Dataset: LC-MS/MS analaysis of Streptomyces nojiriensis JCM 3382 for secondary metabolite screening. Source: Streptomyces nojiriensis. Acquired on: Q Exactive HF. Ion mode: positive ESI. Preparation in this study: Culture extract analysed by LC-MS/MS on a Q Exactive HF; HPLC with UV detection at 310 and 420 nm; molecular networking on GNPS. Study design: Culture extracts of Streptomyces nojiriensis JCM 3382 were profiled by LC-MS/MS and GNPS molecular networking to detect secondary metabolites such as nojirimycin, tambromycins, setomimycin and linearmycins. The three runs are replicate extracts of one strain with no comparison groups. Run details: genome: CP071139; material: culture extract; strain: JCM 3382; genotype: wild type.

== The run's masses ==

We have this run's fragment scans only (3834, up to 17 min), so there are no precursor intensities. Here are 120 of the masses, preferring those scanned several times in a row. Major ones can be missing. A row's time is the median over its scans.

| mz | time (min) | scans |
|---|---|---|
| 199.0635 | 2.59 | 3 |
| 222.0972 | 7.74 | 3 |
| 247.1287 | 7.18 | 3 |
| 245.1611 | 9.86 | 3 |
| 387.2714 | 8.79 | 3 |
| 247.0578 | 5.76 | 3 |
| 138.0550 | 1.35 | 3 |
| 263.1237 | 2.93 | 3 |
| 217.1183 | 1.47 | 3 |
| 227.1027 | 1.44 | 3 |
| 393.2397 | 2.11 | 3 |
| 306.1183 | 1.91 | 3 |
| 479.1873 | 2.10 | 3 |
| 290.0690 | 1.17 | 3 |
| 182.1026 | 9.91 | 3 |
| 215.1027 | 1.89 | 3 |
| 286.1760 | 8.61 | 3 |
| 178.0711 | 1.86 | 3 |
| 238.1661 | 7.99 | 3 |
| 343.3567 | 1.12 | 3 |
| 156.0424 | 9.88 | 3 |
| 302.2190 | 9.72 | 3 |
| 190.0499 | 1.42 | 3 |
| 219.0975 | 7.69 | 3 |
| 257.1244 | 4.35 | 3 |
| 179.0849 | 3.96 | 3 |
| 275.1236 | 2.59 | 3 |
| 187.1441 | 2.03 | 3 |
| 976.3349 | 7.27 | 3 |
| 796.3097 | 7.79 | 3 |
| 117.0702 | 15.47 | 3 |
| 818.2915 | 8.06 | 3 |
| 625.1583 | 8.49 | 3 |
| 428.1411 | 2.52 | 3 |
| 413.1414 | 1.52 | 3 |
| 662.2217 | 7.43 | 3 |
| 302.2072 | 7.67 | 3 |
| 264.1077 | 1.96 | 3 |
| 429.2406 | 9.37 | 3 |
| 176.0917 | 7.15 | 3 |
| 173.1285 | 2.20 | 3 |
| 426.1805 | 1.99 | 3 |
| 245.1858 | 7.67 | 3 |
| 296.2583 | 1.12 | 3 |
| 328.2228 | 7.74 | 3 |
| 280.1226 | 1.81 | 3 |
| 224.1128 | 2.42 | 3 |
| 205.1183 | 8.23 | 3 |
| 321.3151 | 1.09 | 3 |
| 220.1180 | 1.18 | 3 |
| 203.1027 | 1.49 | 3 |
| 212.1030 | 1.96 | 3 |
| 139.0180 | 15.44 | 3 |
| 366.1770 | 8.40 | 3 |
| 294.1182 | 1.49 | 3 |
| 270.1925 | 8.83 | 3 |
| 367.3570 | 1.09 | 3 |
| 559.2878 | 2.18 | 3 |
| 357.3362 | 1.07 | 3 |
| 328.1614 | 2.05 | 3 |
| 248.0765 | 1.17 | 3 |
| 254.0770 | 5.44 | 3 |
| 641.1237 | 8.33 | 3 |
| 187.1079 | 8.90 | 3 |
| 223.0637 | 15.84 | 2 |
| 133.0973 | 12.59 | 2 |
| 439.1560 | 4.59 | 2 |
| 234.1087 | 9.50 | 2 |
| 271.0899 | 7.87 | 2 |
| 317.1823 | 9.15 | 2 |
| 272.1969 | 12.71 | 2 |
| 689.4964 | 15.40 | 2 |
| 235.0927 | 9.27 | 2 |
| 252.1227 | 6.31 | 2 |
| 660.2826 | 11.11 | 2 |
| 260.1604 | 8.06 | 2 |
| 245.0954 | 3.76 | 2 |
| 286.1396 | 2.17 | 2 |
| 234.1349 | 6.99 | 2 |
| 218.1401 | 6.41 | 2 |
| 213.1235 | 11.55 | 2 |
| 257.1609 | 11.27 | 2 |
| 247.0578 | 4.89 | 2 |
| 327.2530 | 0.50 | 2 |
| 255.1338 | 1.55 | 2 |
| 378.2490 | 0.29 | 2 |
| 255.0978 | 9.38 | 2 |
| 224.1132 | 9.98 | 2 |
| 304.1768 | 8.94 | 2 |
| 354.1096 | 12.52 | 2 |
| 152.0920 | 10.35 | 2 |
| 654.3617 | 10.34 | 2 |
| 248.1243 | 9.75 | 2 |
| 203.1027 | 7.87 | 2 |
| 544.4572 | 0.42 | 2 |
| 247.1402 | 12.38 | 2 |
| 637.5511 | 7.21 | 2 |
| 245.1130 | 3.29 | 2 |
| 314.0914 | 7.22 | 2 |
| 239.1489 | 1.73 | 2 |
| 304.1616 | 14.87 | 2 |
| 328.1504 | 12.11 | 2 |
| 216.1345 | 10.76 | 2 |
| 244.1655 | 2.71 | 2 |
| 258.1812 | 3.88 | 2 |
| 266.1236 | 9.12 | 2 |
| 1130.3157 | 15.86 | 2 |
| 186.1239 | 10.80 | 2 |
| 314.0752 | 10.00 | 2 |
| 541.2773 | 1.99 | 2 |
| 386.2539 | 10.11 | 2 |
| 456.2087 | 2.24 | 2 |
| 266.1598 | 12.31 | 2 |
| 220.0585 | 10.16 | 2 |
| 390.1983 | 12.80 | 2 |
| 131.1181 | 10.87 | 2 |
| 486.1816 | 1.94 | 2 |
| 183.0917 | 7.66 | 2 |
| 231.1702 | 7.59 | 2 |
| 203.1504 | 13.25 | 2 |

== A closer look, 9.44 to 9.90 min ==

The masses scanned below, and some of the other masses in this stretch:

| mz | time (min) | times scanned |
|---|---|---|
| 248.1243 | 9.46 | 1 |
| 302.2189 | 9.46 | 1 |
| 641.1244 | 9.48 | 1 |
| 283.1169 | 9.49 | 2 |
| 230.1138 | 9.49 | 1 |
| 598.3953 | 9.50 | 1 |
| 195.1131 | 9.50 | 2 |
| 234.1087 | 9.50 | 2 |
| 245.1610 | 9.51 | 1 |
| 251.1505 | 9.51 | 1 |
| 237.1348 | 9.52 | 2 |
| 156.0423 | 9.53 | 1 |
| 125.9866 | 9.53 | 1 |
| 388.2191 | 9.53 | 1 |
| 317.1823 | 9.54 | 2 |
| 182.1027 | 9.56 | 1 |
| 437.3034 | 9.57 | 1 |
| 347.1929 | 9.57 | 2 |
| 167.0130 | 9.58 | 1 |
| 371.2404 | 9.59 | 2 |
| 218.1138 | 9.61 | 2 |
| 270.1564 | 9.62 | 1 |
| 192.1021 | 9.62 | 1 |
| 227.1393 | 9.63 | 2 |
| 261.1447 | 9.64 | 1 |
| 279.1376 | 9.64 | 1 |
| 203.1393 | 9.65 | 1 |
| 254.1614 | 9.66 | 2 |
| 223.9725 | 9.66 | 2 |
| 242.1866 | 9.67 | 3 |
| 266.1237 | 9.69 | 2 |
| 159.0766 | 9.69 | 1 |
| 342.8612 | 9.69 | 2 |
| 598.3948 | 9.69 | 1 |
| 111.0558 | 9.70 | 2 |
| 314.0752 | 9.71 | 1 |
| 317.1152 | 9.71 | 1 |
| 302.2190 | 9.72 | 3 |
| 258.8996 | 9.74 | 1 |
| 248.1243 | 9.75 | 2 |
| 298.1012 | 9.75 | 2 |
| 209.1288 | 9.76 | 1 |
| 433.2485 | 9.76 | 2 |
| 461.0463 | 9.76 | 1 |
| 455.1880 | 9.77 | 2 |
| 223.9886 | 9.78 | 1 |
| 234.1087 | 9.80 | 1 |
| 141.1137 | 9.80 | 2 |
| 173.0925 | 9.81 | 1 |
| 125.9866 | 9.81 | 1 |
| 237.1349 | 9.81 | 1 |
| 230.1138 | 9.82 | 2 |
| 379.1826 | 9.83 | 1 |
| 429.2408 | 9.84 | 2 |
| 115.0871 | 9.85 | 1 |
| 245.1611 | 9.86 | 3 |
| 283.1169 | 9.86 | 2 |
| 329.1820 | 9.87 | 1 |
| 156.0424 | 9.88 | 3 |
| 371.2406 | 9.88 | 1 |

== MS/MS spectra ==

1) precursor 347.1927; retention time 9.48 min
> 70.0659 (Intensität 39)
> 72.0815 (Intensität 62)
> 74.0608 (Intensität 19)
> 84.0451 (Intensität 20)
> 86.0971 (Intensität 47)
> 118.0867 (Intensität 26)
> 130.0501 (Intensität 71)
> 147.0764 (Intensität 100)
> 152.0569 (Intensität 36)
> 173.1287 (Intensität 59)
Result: Ion C14H27N4O6+, likely [M+H]+ of C14H26N4O6; structure open. (p = 0.96). Likely class: Polypeptides.
Annotated peaks: 173.1287 = C8H17N2O2+ | 147.0764 = C5H11N2O3+ | 130.0501 = C5H8NO3+ | 118.0867 = C5H12NO2+ | 86.0971 = C5H12N+ | 84.0451 = C4H6NO+ | 74.0608 = C3H8NO+ | 72.0815 = C4H10N+ | 70.0659 = C4H8N+

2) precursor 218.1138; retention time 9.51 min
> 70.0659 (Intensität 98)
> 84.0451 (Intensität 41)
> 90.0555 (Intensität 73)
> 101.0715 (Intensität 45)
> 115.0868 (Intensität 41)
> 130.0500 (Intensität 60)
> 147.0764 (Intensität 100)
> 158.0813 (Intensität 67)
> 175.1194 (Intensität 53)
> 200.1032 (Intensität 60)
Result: Ion C8H16N3O4+, likely [M+H]+ of C8H15N3O4; structure open. (p = 1.00).
Chance of each structure for C8H15N3O4 [M+H]+: Alanyl-l-glutamine, CC(N)C(=O)NC(CCC(N)=O)C(=O)O 0.27 | other 0.73
Annotated peaks: 200.1032 = C8H14N3O3+ | 158.0813 = C7H12NO3+ | 147.0764 = C5H11N2O3+ | 130.0500 = C5H8NO3+ | 115.0868 = C5H11N2O+ | 101.0715 = C4H9N2O+ | 90.0555 = C3H8NO2+ | 84.0451 = C4H6NO+ | 70.0659 = C4H8N+

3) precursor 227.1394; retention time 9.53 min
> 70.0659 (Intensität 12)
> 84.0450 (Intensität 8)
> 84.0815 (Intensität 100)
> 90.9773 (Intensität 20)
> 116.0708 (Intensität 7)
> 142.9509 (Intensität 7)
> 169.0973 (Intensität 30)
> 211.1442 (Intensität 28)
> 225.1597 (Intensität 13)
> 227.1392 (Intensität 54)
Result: Ion C11H19N2O3+, likely [M+H]+ of C11H18N2O3; structure open. (p = 0.90). Likely class: Carboxylic acids and derivatives.
Chance of each structure for C11H18N2O3 [M+H]+: 1-(piperidine-2-carbonyl)pyrrolidine-2-carboxylic acid, O=C(O)C1CCCN1C(=O)C1CCCCN1 0.18 | CC1(C(=O)N2CCCC2C(=O)O)CCCN1 0.03 | other 0.79
Annotated peaks: 227.1392 = C11H19N2O3+ precursor | 169.0973 = C8H13N2O2+ | 116.0708 = C5H10NO2+ | 84.0815 = C5H10N+ | 84.0450 = C4H6NO+ | 70.0659 = C4H8N+

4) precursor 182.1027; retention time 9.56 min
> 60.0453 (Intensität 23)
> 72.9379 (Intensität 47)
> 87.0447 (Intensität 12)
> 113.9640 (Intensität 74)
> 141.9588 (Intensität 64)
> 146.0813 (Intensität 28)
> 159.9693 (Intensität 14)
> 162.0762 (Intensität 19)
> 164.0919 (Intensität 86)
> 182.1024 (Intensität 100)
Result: Ion C6H16NO5+, likely [M+H]+ of C6H15NO5; structure open.

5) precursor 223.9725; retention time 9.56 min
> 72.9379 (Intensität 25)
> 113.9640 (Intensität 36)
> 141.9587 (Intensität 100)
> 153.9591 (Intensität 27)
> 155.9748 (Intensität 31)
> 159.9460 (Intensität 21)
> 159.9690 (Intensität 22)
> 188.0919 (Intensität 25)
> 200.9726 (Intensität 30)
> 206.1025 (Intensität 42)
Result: Probably not a sample metabolite as such: iron adduct ion, FeC4H7N3O3Na+. (p = 0.93)

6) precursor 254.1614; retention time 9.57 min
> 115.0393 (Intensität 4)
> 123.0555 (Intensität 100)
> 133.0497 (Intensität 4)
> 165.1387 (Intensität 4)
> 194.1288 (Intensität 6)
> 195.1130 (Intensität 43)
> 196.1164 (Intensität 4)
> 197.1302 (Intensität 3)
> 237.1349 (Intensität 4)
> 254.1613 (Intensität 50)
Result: Tentatively Verpacamide A, NC(N)=NCCCC1NC(=O)C2CCCN2C1=O or a related isomer (C11H19N5O2, [M+H]+). (p = 0.55).
Annotated peaks: 254.1613 = C11H20N5O2+ precursor | 195.1130 = C10H15N2O2+ | 194.1288 = C10H16N3O+ | 123.0555 = C6H7N2O+

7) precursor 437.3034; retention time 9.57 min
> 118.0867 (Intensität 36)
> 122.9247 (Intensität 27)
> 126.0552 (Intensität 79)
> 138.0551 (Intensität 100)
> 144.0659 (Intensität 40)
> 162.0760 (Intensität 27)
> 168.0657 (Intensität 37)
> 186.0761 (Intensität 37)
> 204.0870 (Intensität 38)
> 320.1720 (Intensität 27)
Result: By mass alone: 168.0657 C8H10NO3+, 144.0659 C6H10NO3+, 138.0551 C7H8NO2+, 126.0552 C6H8NO2+, 118.0867 C5H12NO2+.

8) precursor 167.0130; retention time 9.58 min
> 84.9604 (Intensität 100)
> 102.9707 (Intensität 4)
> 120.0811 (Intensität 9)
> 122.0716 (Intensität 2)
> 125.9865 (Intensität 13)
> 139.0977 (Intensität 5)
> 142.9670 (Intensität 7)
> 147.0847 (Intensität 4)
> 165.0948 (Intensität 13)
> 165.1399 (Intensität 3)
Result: Reads as inorganic or metal-containing ion. A better scan would help confirm this. (p = 0.78)

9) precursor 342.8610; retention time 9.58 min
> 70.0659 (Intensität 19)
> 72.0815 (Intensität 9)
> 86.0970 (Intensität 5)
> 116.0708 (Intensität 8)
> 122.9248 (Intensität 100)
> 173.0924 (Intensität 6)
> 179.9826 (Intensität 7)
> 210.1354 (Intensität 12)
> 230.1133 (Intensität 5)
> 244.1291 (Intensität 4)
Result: By mass alone: 116.0708 C5H10NO2+.

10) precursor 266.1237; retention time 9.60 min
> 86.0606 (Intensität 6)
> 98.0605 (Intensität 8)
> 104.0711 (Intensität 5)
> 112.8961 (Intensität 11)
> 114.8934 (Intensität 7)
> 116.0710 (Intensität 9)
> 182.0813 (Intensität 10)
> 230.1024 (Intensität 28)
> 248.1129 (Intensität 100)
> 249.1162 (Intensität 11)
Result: Ion C10H20NO7+, likely [M+H]+ of C10H19NO7; structure open. (p = 0.99).
Chance of each structure for C10H19NO7 [M+H]+: 1-[(3-carboxypropyl)amino]-1-deoxy-fructofuranose, O=C(O)CCCNCC1(O)OC(CO)C(O)C1O 0.06 | O=CC(NCCCC(=O)O)C(O)C(O)C(O)CO (in silico) 0.04 | other 0.90
Annotated peaks: 248.1129 = C10H18NO6+ | 230.1024 = C10H16NO5+ | 182.0813 = C9H12NO3+ | 116.0710 = C5H10NO2+ | 104.0711 = C4H10NO2+ | 98.0605 = C5H8NO+ | 86.0606 = C4H8NO+

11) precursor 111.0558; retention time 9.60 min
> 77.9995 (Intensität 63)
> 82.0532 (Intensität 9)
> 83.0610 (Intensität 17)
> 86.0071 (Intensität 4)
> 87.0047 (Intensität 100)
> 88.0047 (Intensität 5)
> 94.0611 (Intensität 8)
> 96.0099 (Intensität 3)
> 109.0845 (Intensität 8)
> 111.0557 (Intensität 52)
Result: Neutral losses: CO to 83.0610. By mass alone: 83.0610 C4H7N2+.

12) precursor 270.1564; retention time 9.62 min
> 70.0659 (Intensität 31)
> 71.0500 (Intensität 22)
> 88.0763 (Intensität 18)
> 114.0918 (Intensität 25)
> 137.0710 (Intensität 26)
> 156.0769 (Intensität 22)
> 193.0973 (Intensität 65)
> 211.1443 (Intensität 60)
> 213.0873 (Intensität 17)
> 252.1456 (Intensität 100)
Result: Formula candidates: C11H20N5O3+, score 0.74. The first would be C11H19N5O3 as [M+H]+. If C11H20N5O3+: fragments: 252.1456 C11H18N5O2+, 193.0973 C10H13N2O2+, 156.0769 C6H10N3O2+, 137.0710 C7H9N2O+, 114.0918 C6H12NO+, 88.0763 C4H10NO+, 71.0500 C4H7O+, 70.0659 C4H8N+. Neutral losses: H2O to 252.1456.

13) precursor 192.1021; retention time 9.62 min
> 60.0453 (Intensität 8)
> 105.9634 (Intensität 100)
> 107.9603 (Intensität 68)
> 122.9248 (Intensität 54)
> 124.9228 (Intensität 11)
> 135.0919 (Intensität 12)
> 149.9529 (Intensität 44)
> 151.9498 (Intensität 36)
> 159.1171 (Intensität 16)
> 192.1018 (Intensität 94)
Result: By mass alone: 135.0919 C8H11N2+.

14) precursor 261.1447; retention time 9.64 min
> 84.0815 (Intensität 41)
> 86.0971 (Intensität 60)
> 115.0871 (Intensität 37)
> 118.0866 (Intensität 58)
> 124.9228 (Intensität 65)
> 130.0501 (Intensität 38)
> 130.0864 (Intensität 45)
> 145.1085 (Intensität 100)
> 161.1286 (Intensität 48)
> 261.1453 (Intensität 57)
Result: Neutral losses: C6H10O4 to 115.0871. By mass alone: 161.1286 C7H17N2O2+, 145.1085 C5H13N4O+, 130.0864 C6H12NO2+, 130.0501 C5H8NO3+, 118.0866 C5H12NO2+, 115.0871 C5H11N2O+, 86.0971 C5H12N+, 84.0815 C5H10N+. Often a marker: 86.0971 (leucine or isoleucine immonium), 84.0815 (lysine or pipecolate immonium); isomers are possible.

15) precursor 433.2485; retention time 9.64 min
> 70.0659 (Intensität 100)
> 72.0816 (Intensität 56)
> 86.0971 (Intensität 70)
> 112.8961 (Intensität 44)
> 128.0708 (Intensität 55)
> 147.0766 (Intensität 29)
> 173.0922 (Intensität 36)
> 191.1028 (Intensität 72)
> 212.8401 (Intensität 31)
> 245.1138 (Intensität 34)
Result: By mass alone: 173.0922 C7H13N2O3+, 147.0766 C5H11N2O3+, 128.0708 C6H10NO2+, 86.0971 C5H12N+. Often a marker: 86.0971 (leucine or isoleucine immonium); isomers are possible.

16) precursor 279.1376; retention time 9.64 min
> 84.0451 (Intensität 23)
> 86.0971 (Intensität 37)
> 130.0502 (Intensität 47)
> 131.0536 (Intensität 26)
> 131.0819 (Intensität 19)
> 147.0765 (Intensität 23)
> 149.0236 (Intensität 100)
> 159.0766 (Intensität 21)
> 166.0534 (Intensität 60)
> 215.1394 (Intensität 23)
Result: Formula candidates: C11H23N2O4S+, score 0.24. By mass alone: 159.0766 C6H11N2O3+, 147.0765 C5H11N2O3+, 131.0819 C5H11N2O2+, 130.0502 C5H8NO3+, 86.0971 C5H12N+, 84.0451 C4H6NO+. Often a marker: 86.0971 (leucine or isoleucine immonium), 84.0451 (glutamate or glutamine fragment); isomers are possible.

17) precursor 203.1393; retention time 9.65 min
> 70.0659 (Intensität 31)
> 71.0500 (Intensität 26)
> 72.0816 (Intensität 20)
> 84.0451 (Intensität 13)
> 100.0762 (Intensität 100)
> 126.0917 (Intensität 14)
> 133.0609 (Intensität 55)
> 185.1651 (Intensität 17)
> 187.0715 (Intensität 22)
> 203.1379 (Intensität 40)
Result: Ion C9H19N2O3+, likely [M+H]+ of C9H18N2O3; structure open. (p = 0.72).
Annotated peaks: 203.1379 = C9H19N2O3+ precursor | 133.0609 = C4H9N2O3+ | 126.0917 = C7H12NO+ | 100.0762 = C5H10NO+ | 84.0451 = C4H6NO+ | 72.0816 = C4H10N+ | 71.0500 = C4H7O+ | 70.0659 = C4H8N+

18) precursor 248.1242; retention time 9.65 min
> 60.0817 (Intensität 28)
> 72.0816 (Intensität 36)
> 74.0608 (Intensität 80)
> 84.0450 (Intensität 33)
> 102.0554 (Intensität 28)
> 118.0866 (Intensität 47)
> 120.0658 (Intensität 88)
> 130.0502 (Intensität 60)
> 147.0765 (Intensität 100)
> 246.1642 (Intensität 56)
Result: Ion C9H18N3O5+, likely [M+H]+ of C9H17N3O5; structure open. (p = 0.98).
Annotated peaks: 147.0765 = C5H11N2O3+ | 130.0502 = C5H8NO3+ | 120.0658 = C4H10NO3+ | 118.0866 = C5H12NO2+ | 102.0554 = C4H8NO2+ | 84.0450 = C4H6NO+ | 74.0608 = C3H8NO+ | 72.0816 = C4H10N+ | 60.0817 = C3H10N+

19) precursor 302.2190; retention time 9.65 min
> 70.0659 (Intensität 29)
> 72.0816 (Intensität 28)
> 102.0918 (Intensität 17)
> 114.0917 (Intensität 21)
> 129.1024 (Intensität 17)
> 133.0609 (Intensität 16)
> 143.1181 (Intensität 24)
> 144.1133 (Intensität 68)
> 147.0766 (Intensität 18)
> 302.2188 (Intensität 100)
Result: Ion C13H28N5O3+, likely [M+H]+ of C13H27N5O3; structure open. (p = 0.77).
Chance of each structure for C13H27N5O3 [M+H]+: CC(=O)NC(C(=O)NC(CO)CCCNC(=N)N)C(C)C (in silico) 0.15 | other 0.85
Annotated peaks: 302.2188 = C13H28N5O3+ precursor | 147.0766 = C5H11N2O3+ | 144.1133 = C6H14N3O+ | 143.1181 = C7H15N2O+ | 133.0609 = C4H9N2O3+ | 129.1024 = C6H13N2O+ | 114.0917 = C6H12NO+ | 102.0918 = C5H12NO+ | 72.0816 = C4H10N+ | 70.0659 = C4H8N+

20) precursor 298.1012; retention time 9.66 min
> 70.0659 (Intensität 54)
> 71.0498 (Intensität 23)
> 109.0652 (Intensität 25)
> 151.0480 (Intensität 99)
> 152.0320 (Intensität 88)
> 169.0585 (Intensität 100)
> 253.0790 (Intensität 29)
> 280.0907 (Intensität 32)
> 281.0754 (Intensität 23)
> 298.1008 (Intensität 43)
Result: Ion C10H17N3NaO6+, likely [M+Na]+ of C10H17N3O6; structure open. (p = 0.92). Likely class: Carboxylic acids and derivatives. Another ion of the same compound would help confirm this.
Annotated peaks: 298.1008 = C10H17N3NaO6+ precursor | 281.0754 = C10H14N2NaO6+ | 280.0907 = C10H15N3NaO5+ | 169.0585 = C5H10N2NaO3+ | 152.0320 = C5H7NNaO3+ | 151.0480 = C5H8N2NaO2+ | 109.0652 = C7H9O+ | 71.0498 = C4H7O+ | 70.0659 = C4H8N+

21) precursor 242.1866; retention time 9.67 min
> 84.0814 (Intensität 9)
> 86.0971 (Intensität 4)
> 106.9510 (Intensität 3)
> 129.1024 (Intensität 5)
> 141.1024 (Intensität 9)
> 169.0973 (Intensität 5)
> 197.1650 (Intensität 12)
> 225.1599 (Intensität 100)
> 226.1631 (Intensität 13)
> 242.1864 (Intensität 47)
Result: The ion is C12H24N3O2+. (p = 0.96).
Annotated peaks: 242.1864 = C12H24N3O2+ precursor | 225.1599 = C12H21N2O2+ | 197.1650 = C11H21N2O+ | 169.0973 = C8H13N2O2+ | 141.1024 = C7H13N2O+ | 129.1024 = C6H13N2O+ | 86.0971 = C5H12N+ | 84.0814 = C5H10N+

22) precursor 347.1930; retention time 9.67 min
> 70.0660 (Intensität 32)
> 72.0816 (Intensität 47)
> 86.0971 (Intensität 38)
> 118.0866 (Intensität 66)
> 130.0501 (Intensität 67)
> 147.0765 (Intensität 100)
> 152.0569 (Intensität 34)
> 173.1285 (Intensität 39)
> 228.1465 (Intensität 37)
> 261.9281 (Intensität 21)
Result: Ion C14H27N4O6+, likely [M+H]+ of C14H26N4O6; structure open. (p = 0.86). Likely class: Polypeptides. A better scan would help confirm this.
Annotated peaks: 173.1285 = C8H17N2O2+ | 147.0765 = C5H11N2O3+ | 130.0501 = C5H8NO3+ | 118.0866 = C5H12NO2+ | 86.0971 = C5H12N+ | 72.0816 = C4H10N+ | 70.0660 = C4H8N+

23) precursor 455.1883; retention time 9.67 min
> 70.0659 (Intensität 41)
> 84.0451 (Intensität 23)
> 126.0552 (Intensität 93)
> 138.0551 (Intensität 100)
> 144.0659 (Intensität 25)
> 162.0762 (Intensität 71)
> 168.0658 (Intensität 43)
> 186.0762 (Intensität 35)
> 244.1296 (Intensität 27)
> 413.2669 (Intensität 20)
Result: Likely (NAG)(MUR)-None, CC(=O)NC1C(OC2C(CO)OC(O)C(N)C2OC(C)C(=O)O)OC(CO)C(O)C1O or a close isomer (C17H30N2O12, [M+H]+). (p = 0.87). Likely class: Organooxygen compounds.
Annotated peaks: 186.0762 = C8H12NO4+ | 168.0658 = C8H10NO3+ | 162.0762 = C6H12NO4+ | 144.0659 = C6H10NO3+ | 138.0551 = C7H8NO2+ | 126.0552 = C6H8NO2+ | 84.0451 = C4H6NO+ | 70.0659 = C4H8N+

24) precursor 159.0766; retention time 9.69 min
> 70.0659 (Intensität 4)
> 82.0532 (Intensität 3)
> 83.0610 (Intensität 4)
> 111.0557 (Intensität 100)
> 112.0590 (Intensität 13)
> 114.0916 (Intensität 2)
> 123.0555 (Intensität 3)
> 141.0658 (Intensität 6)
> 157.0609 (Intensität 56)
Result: Ion C6H11N2O3+, likely [M+H]+ of C6H10N2O3; structure open. (p = 0.99).
Chance of each structure for C6H10N2O3 [M+H]+: 1-(1H-imidazol-4-yl)propane-1,2,3-triol, OCC(O)C(O)c1c[nH]cn1 0.46 | other 0.54
Annotated peaks: 141.0658 = C6H9N2O2+ | 111.0557 = C5H7N2O+ | 83.0610 = C4H7N2+ | 70.0659 = C4H8N+

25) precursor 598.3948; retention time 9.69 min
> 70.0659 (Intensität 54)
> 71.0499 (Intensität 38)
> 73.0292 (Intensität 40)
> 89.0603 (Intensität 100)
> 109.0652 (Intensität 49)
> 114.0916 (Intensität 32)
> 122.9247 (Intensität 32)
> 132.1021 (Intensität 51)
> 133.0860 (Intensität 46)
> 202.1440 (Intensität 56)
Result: By mass alone: 133.0860 C6H13O3+, 132.1021 C6H14NO2+, 114.0916 C6H12NO+, 109.0652 C7H9O+, 89.0603 C4H9O2+. Often a marker: 133.0860 (polyethylene glycol unit), 89.0603 (polyethylene glycol unit); isomers are possible.

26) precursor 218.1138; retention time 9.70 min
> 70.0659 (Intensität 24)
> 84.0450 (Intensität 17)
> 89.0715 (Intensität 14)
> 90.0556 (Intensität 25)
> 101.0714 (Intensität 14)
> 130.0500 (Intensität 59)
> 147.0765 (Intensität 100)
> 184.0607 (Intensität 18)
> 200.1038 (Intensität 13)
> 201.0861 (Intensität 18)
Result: Tentatively Alanyl-l-glutamine, CC(N)C(=O)NC(CCC(N)=O)C(=O)O or a related isomer (C8H15N3O4, [M+H]+). (p = 0.54). Likely class: Carboxylic acids and derivatives.
Annotated peaks: 200.1038 = C8H14N3O3+ | 147.0765 = C5H11N2O3+ | 130.0500 = C5H8NO3+ | 101.0714 = C4H9N2O+ | 90.0556 = C3H8NO2+ | 89.0715 = C3H9N2O+ | 84.0450 = C4H6NO+ | 70.0659 = C4H8N+

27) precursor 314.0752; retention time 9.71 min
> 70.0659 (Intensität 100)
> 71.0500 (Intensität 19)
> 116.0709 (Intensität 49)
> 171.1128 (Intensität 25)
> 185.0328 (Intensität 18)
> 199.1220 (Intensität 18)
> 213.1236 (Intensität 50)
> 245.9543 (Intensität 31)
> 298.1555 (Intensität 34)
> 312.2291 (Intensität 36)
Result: Neutral losses: C5H7NO3 to 185.0328. By mass alone: 116.0709 C5H10NO2+.

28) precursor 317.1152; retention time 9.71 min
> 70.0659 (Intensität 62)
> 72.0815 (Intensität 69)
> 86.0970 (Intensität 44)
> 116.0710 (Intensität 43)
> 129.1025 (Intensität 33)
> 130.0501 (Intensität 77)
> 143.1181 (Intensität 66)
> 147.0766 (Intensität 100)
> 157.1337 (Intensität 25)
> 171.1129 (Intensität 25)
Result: By mass alone: 171.1129 C8H15N2O2+, 157.1337 C8H17N2O+, 147.0766 C5H11N2O3+, 143.1181 C7H15N2O+, 130.0501 C5H8NO3+, 129.1025 C6H13N2O+, 116.0710 C5H10NO2+, 86.0970 C5H12N+. Often a marker: 86.0970 (leucine or isoleucine immonium); isomers are possible.

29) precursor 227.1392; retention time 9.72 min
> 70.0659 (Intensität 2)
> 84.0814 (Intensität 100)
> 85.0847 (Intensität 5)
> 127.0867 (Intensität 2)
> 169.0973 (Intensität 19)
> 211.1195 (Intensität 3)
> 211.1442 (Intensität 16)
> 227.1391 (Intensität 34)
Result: Ion C11H19N2O3+, likely [M+H]+ of C11H18N2O3; structure open. (p = 0.96). Likely class: Carboxylic acids and derivatives.
Chance of each structure for C11H18N2O3 [M+H]+: 1-(piperidine-2-carbonyl)pyrrolidine-2-carboxylic acid, O=C(O)C1CCCN1C(=O)C1CCCCN1 0.19 | CC1(C(=O)N2CCCC2C(=O)O)CCCN1 0.03 | other 0.78
Annotated peaks: 227.1391 = C11H19N2O3+ precursor | 169.0973 = C8H13N2O2+ | 84.0814 = C5H10N+

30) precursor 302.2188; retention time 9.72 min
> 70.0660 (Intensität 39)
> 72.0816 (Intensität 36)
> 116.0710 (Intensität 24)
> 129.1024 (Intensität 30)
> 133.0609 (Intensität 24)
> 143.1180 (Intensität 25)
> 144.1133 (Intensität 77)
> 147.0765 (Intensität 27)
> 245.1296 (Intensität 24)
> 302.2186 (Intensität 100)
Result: Ion C13H28N5O3+, likely [M+H]+ of C13H27N5O3; structure open. (p = 0.75).
Chance of each structure for C13H27N5O3 [M+H]+: CC(=O)NC(C(=O)NC(CO)CCCNC(=N)N)C(C)C (in silico) 0.15 | other 0.85
Annotated peaks: 302.2186 = C13H28N5O3+ precursor | 147.0765 = C5H11N2O3+ | 144.1133 = C6H14N3O+ | 143.1180 = C7H15N2O+ | 133.0609 = C4H9N2O3+ | 129.1024 = C6H13N2O+ | 116.0710 = C5H10NO2+ | 72.0816 = C4H10N+ | 70.0660 = C4H8N+

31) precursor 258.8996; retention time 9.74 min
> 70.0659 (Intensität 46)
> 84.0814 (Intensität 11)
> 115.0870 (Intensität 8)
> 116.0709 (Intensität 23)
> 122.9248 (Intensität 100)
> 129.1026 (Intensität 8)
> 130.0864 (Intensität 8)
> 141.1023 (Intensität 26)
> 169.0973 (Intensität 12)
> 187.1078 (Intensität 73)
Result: Unassigned.

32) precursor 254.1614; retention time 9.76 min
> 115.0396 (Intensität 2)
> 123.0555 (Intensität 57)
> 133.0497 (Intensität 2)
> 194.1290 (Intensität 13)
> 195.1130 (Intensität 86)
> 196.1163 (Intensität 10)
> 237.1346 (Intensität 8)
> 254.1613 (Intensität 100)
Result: Tentatively Verpacamide A, NC(N)=NCCCC1NC(=O)C2CCCN2C1=O or a related isomer (C11H19N5O2, [M+H]+). (p = 0.56).
Annotated peaks: 254.1613 = C11H20N5O2+ precursor | 237.1346 = C11H17N4O2+ | 195.1130 = C10H15N2O2+ | 194.1290 = C10H16N3O+ | 123.0555 = C6H7N2O+

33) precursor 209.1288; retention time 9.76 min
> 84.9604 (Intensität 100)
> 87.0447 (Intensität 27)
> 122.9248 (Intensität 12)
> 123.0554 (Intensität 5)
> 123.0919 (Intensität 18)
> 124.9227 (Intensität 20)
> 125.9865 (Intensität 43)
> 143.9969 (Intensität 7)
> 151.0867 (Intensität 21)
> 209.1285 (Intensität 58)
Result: By mass alone: 151.0867 C8H11N2O+, 123.0919 C7H11N2+, 123.0554 C6H7N2O+, 87.0447 C4H7O2+.

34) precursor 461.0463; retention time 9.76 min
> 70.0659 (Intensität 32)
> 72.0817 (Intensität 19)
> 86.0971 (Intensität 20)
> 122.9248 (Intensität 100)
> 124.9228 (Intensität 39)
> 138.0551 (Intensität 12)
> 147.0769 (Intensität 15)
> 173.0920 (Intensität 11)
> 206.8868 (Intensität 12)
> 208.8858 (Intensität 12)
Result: By mass alone: 147.0769 C5H11N2O3+, 138.0551 C7H8NO2+.

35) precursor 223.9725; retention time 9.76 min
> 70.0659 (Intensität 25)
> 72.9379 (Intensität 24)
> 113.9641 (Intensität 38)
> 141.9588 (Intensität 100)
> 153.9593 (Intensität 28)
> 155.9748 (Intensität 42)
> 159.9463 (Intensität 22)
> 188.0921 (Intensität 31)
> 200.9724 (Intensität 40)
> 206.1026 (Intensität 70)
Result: Probably not a sample metabolite as such: iron adduct ion, FeC4H7N3O3Na+. (p = 0.93)

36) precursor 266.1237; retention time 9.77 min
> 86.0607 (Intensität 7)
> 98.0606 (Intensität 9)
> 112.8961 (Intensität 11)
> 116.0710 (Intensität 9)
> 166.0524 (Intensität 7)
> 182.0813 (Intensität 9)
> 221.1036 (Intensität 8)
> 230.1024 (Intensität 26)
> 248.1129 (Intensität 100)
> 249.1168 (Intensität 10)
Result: Ion C10H20NO7+, likely [M+H]+ of C10H19NO7; structure open. (p = 0.98).
Chance of each structure for C10H19NO7 [M+H]+: 1-[(3-carboxypropyl)amino]-1-deoxy-fructofuranose, O=C(O)CCCNCC1(O)OC(CO)C(O)C1O 0.06 | O=CC(NCCCC(=O)O)C(O)C(O)C(O)CO (in silico) 0.04 | other 0.90
Annotated peaks: 248.1129 = C10H18NO6+ | 230.1024 = C10H16NO5+ | 182.0813 = C9H12NO3+ | 116.0710 = C5H10NO2+ | 98.0606 = C5H8NO+ | 86.0607 = C4H8NO+

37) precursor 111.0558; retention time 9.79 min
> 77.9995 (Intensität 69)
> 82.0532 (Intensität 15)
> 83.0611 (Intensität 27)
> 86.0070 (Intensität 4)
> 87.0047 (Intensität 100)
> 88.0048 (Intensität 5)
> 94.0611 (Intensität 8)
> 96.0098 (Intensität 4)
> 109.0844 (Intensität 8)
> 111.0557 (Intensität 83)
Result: Neutral losses: CO to 83.0611. By mass alone: 83.0611 C4H7N2+.

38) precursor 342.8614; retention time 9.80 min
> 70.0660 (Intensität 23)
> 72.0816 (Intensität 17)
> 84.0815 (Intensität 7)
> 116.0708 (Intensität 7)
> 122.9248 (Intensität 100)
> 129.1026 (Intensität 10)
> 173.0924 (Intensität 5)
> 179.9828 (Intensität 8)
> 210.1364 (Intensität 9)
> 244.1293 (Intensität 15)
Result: By mass alone: 129.1026 C6H13N2O+, 116.0708 C5H10NO2+.

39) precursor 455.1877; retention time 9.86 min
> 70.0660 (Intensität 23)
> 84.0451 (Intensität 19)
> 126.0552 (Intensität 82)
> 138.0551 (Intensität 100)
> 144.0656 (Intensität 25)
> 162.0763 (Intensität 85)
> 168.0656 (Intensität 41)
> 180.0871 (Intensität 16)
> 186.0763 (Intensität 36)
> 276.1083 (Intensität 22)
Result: Likely (NAG)(MUR)-None, CC(=O)NC1C(OC2C(CO)OC(O)C(N)C2OC(C)C(=O)O)OC(CO)C(O)C1O or a close isomer (C17H30N2O12, [M+H]+). (p = 0.88). Likely class: Organooxygen compounds.
Annotated peaks: 276.1083 = C11H18NO7+ | 186.0763 = C8H12NO4+ | 180.0871 = C6H14NO5+ | 168.0656 = C8H10NO3+ | 162.0763 = C6H12NO4+ | 144.0656 = C6H10NO3+ | 138.0551 = C7H8NO2+ | 126.0552 = C6H8NO2+ | 84.0451 = C4H6NO+ | 70.0660 = C4H8N+

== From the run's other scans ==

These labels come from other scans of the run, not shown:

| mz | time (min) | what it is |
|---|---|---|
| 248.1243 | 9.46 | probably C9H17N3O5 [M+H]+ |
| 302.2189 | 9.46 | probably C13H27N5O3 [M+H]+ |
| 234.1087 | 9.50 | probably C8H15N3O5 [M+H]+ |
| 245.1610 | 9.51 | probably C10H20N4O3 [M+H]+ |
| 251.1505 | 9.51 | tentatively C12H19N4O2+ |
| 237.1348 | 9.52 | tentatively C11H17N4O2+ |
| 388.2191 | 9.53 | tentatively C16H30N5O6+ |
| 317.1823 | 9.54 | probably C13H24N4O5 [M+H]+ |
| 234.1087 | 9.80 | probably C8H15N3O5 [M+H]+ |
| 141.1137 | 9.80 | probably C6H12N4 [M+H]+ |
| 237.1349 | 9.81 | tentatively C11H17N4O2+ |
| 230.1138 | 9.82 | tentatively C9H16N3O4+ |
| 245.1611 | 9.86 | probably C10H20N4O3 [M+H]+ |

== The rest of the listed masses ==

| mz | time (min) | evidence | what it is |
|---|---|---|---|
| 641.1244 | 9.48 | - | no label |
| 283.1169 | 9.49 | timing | probably [M+K]+ of the molecule that gives 245.1610 (C10H20N4O3) |
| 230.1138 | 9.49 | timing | probably [M+H-H2O]+ of the molecule that gives 248.1243 (C9H17N3O5) |
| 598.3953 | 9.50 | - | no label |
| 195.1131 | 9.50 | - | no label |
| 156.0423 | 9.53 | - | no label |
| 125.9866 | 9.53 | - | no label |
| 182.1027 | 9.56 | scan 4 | probably C6H15NO5 [M+H]+ |
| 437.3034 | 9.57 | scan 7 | no label |
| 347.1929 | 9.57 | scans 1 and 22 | probably C14H26N4O6 [M+H]+ |
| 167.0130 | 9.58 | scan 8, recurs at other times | probably an inorganic or metal-containing ion (perhaps background, or a peak's tail) |
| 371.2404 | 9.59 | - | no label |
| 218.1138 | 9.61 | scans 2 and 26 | tentatively Alanyl-l-glutamine or an isomer, C8H15N3O4 [M+H]+ |
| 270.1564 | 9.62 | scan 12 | no label |
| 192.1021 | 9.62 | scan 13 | no label |
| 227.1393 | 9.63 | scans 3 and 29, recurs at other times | probably C11H18N2O3 [M+H]+ (perhaps background, or a peak's tail) |
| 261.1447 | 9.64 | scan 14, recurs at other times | no label (perhaps background, or a peak's tail) |
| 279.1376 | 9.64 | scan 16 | no label |
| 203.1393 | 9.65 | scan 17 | probably C9H18N2O3 [M+H]+ |
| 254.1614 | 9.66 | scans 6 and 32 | tentatively Verpacamide A or an isomer, C11H19N5O2 [M+H]+ |
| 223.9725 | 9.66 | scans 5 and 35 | probably an iron adduct ion |
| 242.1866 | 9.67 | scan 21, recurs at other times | C12H24N3O2+ (perhaps background, or a peak's tail) |
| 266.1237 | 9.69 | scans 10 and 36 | probably C10H19NO7 [M+H]+ |
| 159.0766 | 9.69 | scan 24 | probably C6H10N2O3 [M+H]+ |
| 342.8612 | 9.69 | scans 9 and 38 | no label |
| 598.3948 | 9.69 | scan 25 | no label |
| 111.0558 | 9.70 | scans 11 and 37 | no label |
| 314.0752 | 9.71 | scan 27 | no label |
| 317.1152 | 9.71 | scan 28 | no label |
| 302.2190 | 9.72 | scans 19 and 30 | probably C13H27N5O3 [M+H]+ |
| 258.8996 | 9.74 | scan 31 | no label |
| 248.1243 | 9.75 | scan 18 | probably C9H17N3O5 [M+H]+ |
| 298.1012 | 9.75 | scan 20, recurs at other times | probably C10H17N3O6 [M+Na]+ (perhaps background, or a peak's tail) |
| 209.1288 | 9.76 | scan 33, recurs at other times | no label (perhaps background, or a peak's tail) |
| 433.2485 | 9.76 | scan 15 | no label |
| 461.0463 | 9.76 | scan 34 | no label |
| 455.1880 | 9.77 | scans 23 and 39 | likely (NAG)(MUR)-None or an isomer, C17H30N2O12 [M+H]+ |
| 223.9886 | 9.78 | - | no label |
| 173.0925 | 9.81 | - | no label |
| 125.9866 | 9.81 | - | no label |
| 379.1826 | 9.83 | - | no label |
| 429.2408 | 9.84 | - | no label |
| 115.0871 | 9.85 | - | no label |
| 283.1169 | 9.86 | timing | probably [M+K]+ of the molecule that gives 245.1611 (C10H20N4O3) |
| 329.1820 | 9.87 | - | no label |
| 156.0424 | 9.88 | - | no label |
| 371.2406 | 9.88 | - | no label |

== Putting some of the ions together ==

- At 9.46 min, 2 masses probably come from one molecule, C9H17N3O5: 248.1243 [M+H]+ and 230.1138 [M+H-H2O]+.
- At 9.51 min, 2 masses probably come from one molecule, C10H20N4O3: 245.1610 [M+H]+ and 283.1169 [M+K]+.
- At 9.86 min, 2 masses probably come from one molecule, C10H20N4O3: 245.1611 [M+H]+ and 283.1169 [M+K]+.